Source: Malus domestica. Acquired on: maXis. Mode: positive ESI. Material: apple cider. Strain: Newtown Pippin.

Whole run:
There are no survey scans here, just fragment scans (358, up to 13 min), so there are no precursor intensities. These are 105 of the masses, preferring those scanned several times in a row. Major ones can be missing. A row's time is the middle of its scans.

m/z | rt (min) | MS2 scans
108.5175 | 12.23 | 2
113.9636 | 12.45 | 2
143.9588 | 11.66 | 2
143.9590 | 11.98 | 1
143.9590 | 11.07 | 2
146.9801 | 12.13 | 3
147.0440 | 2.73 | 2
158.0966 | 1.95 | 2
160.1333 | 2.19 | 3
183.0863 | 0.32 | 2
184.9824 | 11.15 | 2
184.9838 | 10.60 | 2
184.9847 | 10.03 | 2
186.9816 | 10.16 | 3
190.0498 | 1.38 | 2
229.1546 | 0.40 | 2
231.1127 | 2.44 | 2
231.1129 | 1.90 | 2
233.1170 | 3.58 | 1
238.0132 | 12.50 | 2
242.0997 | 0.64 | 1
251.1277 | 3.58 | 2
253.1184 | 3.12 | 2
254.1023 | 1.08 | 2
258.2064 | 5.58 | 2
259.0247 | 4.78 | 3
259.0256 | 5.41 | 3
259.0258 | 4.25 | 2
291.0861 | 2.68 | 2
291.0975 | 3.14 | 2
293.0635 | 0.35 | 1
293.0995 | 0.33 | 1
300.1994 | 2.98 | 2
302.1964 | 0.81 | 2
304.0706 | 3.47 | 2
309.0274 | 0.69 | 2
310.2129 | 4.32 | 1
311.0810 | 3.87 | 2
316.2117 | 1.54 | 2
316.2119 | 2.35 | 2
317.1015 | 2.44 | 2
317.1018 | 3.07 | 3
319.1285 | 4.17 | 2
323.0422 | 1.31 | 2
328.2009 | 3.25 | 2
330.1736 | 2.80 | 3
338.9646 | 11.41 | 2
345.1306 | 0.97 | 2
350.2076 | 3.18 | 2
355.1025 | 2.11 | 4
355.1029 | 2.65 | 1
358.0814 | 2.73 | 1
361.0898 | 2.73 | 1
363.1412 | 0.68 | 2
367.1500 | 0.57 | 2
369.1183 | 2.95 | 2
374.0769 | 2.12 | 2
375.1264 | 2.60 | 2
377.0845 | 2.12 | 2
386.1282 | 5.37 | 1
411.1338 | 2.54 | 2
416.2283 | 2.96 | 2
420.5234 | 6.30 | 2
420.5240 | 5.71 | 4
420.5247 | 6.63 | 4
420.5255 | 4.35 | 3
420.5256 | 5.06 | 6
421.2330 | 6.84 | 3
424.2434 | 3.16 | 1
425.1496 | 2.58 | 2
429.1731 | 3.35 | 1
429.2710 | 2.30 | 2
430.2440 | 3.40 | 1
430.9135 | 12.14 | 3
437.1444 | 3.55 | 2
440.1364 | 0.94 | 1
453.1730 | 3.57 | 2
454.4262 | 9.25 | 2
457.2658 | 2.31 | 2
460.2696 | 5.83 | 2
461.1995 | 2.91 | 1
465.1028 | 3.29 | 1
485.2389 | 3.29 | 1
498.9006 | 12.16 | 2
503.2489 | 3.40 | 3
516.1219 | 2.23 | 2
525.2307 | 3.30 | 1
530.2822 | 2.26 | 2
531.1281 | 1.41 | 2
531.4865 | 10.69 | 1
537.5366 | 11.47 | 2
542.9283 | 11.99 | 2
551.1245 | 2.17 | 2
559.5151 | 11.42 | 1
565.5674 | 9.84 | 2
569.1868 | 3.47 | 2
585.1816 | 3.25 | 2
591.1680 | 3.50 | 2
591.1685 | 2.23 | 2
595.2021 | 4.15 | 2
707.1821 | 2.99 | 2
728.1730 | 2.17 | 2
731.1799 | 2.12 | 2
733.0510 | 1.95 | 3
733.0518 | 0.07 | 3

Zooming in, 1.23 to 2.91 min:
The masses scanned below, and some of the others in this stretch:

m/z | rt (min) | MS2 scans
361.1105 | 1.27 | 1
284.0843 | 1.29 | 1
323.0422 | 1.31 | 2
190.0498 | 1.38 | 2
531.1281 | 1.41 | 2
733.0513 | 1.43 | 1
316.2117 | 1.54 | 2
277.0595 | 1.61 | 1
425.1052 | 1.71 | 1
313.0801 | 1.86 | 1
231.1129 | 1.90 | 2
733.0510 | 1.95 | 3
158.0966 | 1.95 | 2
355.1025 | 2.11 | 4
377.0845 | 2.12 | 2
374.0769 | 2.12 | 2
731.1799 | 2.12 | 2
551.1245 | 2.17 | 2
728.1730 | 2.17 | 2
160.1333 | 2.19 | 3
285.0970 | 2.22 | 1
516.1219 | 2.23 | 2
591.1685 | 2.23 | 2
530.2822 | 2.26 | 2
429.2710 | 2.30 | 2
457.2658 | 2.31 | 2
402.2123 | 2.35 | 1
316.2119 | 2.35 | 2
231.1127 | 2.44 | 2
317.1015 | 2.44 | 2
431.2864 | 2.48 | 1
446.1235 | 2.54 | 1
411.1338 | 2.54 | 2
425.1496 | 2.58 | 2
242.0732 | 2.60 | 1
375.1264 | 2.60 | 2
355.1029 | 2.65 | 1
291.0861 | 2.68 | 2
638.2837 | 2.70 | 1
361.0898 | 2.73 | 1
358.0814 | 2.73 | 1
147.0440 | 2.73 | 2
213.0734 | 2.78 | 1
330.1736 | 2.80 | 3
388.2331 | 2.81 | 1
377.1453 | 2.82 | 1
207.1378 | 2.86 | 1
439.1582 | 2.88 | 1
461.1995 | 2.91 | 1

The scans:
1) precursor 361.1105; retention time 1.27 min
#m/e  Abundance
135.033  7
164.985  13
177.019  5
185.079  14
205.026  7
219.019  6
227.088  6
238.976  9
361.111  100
Ion formula probably C13H22NaO10+. A better scan would help confirm this.

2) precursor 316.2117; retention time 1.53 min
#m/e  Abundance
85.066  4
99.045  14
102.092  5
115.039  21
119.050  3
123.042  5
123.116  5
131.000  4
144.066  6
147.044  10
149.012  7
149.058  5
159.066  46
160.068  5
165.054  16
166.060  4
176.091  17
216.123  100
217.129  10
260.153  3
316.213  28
[M+H]+ of C16H29NO5; best candidate, uncertain: COC(=O)CCC(=O)OCCN1C(C)(C)CC(O)CC1(C)C. Estimated probability 0.62.
Structure candidates for C16H29NO5 [M+H]+, most likely first: COC(=O)CCC(=O)OCCN1C(C)(C)CC(O)CC1(C)C, p=0.62 | C=C(CC(=O)OC)OOCCN1C(C)(C)CC(O)CC1(C)C, p=0.06 | COC(=O)CCC(=O)OCCN1C(C)(C)CCC(O)C1(C)C, p=0.03 | other, p=0.29
Peaks: 99.045 C5H7O2+ | 102.092 C5H12NO+ | 115.039 C5H7O3+ | 123.116 C9H15+ | 144.066 C6H10NO3+ | 147.044 C9H7O2+ | 159.066 C7H11O4+ | 165.054 C9H9O3+ | 176.091 C7H14NO4+ | 216.123 C10H18NO4+ | 316.213 C16H30NO5+ precursor

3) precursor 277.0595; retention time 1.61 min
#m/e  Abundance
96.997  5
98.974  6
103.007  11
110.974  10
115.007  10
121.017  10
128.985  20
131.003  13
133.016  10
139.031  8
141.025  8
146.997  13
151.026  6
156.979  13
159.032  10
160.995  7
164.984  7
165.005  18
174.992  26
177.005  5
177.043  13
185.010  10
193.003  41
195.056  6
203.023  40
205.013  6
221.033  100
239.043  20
Likely metal adduct ion. Estimated probability 0.82.

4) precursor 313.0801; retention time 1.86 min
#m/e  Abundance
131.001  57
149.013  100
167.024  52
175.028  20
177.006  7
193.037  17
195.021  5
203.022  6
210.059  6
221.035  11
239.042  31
Likely metal adduct ion. Estimated probability 0.83.

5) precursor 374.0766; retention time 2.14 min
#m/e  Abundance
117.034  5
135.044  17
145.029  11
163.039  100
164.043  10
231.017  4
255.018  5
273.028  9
Formula: undetermined. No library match.

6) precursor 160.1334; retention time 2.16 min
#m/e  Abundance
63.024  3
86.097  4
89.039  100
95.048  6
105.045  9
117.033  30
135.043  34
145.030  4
Ion formula probably C8H18NO2+. Much of the strong signal is not assigned to this ion.

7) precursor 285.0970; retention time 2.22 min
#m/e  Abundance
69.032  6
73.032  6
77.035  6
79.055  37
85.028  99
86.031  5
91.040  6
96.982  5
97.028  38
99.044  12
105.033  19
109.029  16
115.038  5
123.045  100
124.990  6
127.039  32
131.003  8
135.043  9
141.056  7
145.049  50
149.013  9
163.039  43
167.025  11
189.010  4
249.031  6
Likely Benzoyl-beta-D-glucoside, O=C(OC1OC(CO)C(O)C(O)C1O)c1ccccc1 or a close isomer (C13H16O7, [M+H]+). Estimated probability 0.74. Likely class: Organooxygen compounds.
Peaks: 79.055 C6H7+ | 85.028 C4H5O2+ | 97.028 C5H5O2+ | 99.044 C5H7O2+ | 105.033 C7H5O+ | 115.038 C5H7O3+ | 123.045 C7H7O2+ | 127.039 C6H7O3+ | 135.043 C8H7O2+ | 145.049 C6H9O4+ | 163.039 C9H7O3+

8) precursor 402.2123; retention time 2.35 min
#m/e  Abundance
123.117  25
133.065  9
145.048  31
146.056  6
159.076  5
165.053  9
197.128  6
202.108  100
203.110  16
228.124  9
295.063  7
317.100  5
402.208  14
Likely formula C19H31NO8 ([M+H]+, ion C19H32NO8+). A better scan would help confirm this. Estimated probability 0.72.
Structure candidates for C19H31NO8 [M+H]+, most likely first: CC1(C)CC(OC(=O)CCC(=O)O)CC(C)(C)N1CCOC(=O)CCC(=O)O (in silico), p=0.16 | other, p=0.84
Peaks: 123.117 C9H15+ | 133.065 C9H9O+ | 202.108 C9H16NO4+ | 402.208 C19H32NO8+ precursor

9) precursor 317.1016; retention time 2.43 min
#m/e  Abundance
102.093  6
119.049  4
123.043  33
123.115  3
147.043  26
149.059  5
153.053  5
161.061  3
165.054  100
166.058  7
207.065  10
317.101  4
Likely formula C17H16O6 ([M+H]+, ion C17H17O6+). A better scan would help confirm this. Estimated probability 0.74.
Peaks: 119.049 C8H7O+ | 123.043 C7H7O2+ | 147.043 C9H7O2+ | 149.059 C9H9O2+ | 165.054 C9H9O3+ | 207.065 C11H11O4+ | 317.101 C17H17O6+ precursor

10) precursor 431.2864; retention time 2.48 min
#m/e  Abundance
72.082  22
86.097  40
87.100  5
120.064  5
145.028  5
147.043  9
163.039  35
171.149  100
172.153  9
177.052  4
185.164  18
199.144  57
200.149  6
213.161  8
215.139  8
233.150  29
Likely formula C20H38N4O6 ([M+H]+, ion C20H39N4O6+). Estimated probability 0.99.
Structure candidates for C20H38N4O6 [M+H]+, most likely first: CC(C)CC(NC(=O)C(NC(=O)C(N)C(C)C)C(C)C)C(=O)NC(C(=O)O)C(C)O (in silico), p=0.08 | CCC(C)C(NC(=O)C(NC(=O)C(N)C(C)C)C(C)C)C(=O)NC(C(=O)O)C(C)O (in silico), p=0.05 | other, p=0.87
Peaks: 72.082 C4H10N+ | 86.097 C5H12N+ | 145.028 C9H5O2+ | 163.039 C9H7O3+ | 171.149 C9H19N2O+ | 185.164 C10H21N2O+ | 199.144 C10H19N2O2+ | 215.139 C10H19N2O3+ | 233.150 C10H21N2O4+

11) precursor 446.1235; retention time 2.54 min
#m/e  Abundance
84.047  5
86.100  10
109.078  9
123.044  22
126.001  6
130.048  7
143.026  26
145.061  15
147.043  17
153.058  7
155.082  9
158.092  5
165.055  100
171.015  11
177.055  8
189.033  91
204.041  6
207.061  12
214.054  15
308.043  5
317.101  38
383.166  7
Fragments with one fitting formula: 158.092 C6H12N3O2+, 155.082 C7H11N2O2+, 123.044 C7H7O2+. Formula: undetermined. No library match.

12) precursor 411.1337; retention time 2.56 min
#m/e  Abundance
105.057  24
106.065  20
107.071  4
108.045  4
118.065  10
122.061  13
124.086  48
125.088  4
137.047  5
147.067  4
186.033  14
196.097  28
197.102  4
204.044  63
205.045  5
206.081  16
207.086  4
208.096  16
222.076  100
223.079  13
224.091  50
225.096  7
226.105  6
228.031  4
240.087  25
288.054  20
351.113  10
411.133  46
Likely formula C17H22N4O6S ([M+H]+, ion C17H23N4O6S+). Estimated probability 0.81.
Structure candidates for C17H22N4O6S [M+H]+, most likely first: Cc1cc(C)nc(NS(=O)(=O)c2ccc(NCC(=O)C(O)C(O)CO)cc2)n1 (in silico), p=0.11 | other, p=0.89
Peaks: 105.057 C7H7N+• | 106.065 C7H8N+ | 108.045 C6H6NO+ | 118.065 C8H8N+ | 122.061 C7H8NO+ | 124.086 C6H10N3+ | 196.097 C10H14NO3+ | 206.081 C11H12NO3+ | 208.096 C11H14NO3+ | 222.076 C11H12NO4+ | 224.091 C11H14NO4+ | 240.087 C11H14NO5+ | 288.054 C11H14NO6S+ | 411.133 C17H23N4O6S+ precursor

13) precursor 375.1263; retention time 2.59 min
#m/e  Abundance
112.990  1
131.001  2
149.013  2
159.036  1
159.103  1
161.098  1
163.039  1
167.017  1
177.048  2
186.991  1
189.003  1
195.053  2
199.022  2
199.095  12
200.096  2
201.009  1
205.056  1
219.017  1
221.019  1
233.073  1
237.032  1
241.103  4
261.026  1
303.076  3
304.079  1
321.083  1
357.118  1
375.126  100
The ion is C14H24NaO10+. A better scan would help confirm this.

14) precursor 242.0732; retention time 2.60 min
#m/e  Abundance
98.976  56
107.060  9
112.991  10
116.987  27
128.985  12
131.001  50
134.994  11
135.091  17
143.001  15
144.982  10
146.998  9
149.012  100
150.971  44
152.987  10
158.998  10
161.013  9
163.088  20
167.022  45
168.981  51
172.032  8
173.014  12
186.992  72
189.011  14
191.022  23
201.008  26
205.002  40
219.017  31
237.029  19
Probably not a sample metabolite as such: calcium adduct ion, CaC6H20NO4S+. Estimated probability 0.53.

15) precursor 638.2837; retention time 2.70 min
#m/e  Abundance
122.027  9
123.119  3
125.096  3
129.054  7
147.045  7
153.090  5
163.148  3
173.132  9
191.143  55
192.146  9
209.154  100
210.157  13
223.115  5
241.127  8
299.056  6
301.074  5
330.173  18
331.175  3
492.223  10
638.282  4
Fragments with one fitting formula: 173.132 C13H17+, 129.054 C6H9O3+. Formula: undetermined. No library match.

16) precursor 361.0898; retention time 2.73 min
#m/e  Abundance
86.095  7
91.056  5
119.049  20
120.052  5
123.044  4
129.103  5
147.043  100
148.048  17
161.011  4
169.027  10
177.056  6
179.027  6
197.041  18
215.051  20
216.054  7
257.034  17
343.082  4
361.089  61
Likely O=C(C=Cc1ccc(O)cc1)OC1CC(O)(C(=O)O)CC(O)C1O (C16H18O8, [M+Na]+). Estimated probability 0.72.
Structure candidates for C16H18O8 [M+Na]+, most likely first: O=C(C=Cc1ccc(O)cc1)OC1CC(O)(C(=O)O)CC(O)C1O, p=0.72 | 4-P-Coumaroylquinic acid, O=C(C=Cc1ccc(O)cc1)OC1C(O)CC(O)(C(=O)O)CC1O, p=0.04 | other, p=0.24
Peaks: 119.049 C8H7O+ from *C=Cc1ccc(O)cc1 | 123.044 C7H7O2+ | 147.043 C9H7O2+ coumaroyl acylium | 169.027 C9H6NaO2+ | 197.041 C7H10NaO5+ | 361.089 C16H18NaO8+ precursor

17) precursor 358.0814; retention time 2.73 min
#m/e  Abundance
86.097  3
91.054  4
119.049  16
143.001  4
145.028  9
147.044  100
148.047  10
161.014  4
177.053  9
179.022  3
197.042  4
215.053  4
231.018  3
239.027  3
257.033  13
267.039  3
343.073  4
Formula: undetermined. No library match.

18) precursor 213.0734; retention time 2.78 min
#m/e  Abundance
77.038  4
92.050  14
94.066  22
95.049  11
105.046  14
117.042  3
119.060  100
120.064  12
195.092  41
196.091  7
Fragments with one fitting formula: 119.060 C7H7N2+, 95.049 C6H7O+, 92.050 C6H6N+. Formula: undetermined. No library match.

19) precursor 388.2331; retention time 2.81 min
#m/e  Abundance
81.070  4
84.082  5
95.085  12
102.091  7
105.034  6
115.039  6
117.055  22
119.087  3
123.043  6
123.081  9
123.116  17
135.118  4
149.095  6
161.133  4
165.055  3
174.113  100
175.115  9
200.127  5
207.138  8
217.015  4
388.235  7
Candidate ion formulas, none certain: C19H34NO7+, score 0.77. If C19H34NO7+: assigned ions: 207.138 C13H19O2+, 174.113 C8H16NO3+, 149.095 C10H13O+, 135.118 C10H15+, 123.116 C9H15+, 123.081 C8H11O+, 123.043 C7H7O2+, 117.055 C5H9O3+, 115.039 C5H7O3+, 105.034 C7H5O+, 95.085 C7H11+. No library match.

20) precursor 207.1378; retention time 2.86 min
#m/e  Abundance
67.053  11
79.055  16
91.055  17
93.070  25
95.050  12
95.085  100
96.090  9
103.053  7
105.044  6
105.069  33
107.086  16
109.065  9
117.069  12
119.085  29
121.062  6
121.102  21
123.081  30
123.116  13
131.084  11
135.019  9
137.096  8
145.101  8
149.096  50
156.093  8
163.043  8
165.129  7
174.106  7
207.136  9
Likely formula C13H18O2 ([M+H]+, ion C13H19O2+). Estimated probability 0.80.
Structure candidates for C13H18O2 [M+H]+, most likely first: 4-Oxo-b-ionone, CC(=O)C=CC1=C(C)C(=O)CCC1(C)C, p=0.06 | 3,5,5-trimethyl-4-[(E)-3-oxobut-1-enyl]cyclohex-3-en-1-one, CC(=O)C=CC1=C(C)CC(=O)CC1(C)C, p=0.04 | other, p=0.90
Peaks: 91.055 C7H7+ | 93.070 C7H9+ | 95.050 C6H7O+ | 95.085 C7H11+ | 107.086 C8H11+ | 109.065 C7H9O+ (C6H10O lost) | 117.069 C9H9+ (C4H10O2 lost) | 119.085 C9H11+ (C4H8O2 lost) | 121.102 C9H13+ (C4H6O2 lost) | 123.081 C8H11O+ (C5H8O lost) | 123.116 C9H15+ (C4H4O2 lost) | 137.096 C9H13O+ (C4H6O lost) | 145.101 C11H13+ (C2H6O2 lost) | 149.096 C10H13O+ (C3H6O lost) | 207.136 C13H19O2+ precursor

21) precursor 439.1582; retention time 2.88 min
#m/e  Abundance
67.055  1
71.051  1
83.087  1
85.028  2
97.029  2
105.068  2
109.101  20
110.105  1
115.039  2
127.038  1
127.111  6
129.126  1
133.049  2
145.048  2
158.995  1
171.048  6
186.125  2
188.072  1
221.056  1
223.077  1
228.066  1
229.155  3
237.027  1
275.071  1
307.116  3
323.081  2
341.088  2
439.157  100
Ion formula probably C19H28NaO10+. Another ion of the same compound would help confirm this. Estimated probability 0.75.
Peaks: 85.028 C4H5O2+ | 97.029 C5H5O2+ | 109.101 C8H13+ | 115.039 C5H7O3+ | 127.038 C6H7O3+ | 127.111 C8H15O+ | 133.049 C5H9O4+ | 145.048 C4H10NaO4+ | 307.116 C14H20NaO6+ | 439.157 C19H28NaO10+ precursor

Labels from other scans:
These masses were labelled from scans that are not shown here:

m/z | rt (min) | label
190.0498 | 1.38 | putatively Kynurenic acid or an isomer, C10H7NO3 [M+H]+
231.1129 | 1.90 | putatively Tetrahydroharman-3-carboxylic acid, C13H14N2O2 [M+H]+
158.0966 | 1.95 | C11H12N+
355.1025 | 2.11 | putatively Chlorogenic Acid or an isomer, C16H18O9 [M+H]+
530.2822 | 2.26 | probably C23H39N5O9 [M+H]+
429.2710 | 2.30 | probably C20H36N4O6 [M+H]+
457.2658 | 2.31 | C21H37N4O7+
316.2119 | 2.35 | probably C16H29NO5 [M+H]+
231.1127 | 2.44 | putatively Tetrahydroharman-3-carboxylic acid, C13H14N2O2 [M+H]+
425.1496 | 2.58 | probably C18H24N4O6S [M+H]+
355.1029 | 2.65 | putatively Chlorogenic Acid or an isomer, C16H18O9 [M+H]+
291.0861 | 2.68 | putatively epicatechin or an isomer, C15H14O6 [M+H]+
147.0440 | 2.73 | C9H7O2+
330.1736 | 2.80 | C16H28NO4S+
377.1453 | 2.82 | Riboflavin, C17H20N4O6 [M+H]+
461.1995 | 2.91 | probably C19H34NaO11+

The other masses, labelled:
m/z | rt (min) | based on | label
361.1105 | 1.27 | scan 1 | tentatively C13H22NaO10+
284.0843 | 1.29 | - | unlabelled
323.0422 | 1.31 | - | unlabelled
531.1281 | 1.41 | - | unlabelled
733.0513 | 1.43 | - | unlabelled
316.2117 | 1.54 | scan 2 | tentatively COC(=O)CCC(=O)OCCN1C(C)(C)CC(O)CC1(C)C, C16H29NO5 [M+H]+, usually a lab contaminant
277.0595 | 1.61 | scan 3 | probably a metal adduct ion
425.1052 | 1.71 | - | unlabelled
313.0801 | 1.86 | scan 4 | probably a metal adduct ion
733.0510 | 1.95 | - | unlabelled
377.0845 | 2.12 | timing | probably [M+Na]+ of the molecule that gives 355.1025 (putatively Chlorogenic Acid or an isomer)
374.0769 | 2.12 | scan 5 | unlabelled
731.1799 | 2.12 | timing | probably [2M+Na]+ of the molecule that gives 355.1025 (putatively Chlorogenic Acid or an isomer)
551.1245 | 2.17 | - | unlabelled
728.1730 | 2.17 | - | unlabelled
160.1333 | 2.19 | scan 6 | tentatively C8H18NO2+ (the spectrum may be mixed)
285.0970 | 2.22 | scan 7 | likely Benzoyl-beta-D-glucoside or an isomer, C13H16O7 [M+H]+
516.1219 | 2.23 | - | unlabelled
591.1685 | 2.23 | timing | probably [2M+Na]+ of the molecule that gives 285.0970 (likely Benzoyl-beta-D-glucoside or an isomer)
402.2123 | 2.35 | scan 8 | probably C19H31NO8 [M+H]+
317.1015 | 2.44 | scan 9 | probably C17H16O6 [M+H]+
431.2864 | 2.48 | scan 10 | probably C20H38N4O6 [M+H]+
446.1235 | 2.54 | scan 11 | unlabelled
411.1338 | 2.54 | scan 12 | probably C17H22N4O6S [M+H]+
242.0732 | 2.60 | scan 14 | probably a calcium adduct ion
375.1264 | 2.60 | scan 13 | probably C14H24NaO10+
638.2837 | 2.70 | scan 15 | unlabelled
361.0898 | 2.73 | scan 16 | likely O=C(C=Cc1ccc(O)cc1)OC1CC(O)(C(=O)O)CC(O)C1O, C16H18O8 [M+Na]+
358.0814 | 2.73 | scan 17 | unlabelled
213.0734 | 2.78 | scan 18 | unlabelled
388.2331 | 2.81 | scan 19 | unlabelled
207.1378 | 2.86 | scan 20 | probably C13H18O2 [M+H]+
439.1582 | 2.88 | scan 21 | tentatively C19H28NaO10+

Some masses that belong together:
- At 2.11 min, 3 masses probably come from one molecule, putatively Chlorogenic Acid or an isomer (C16H18O9): 355.1025 [M+H]+, 377.0845 [M+Na]+ and 731.1799 [2M+Na]+.
- At 2.22 min, 2 masses probably come from one molecule, likely Benzoyl-beta-D-glucoside or an isomer (C13H16O7): 285.0970 [M+H]+ and 591.1685 [2M+Na]+.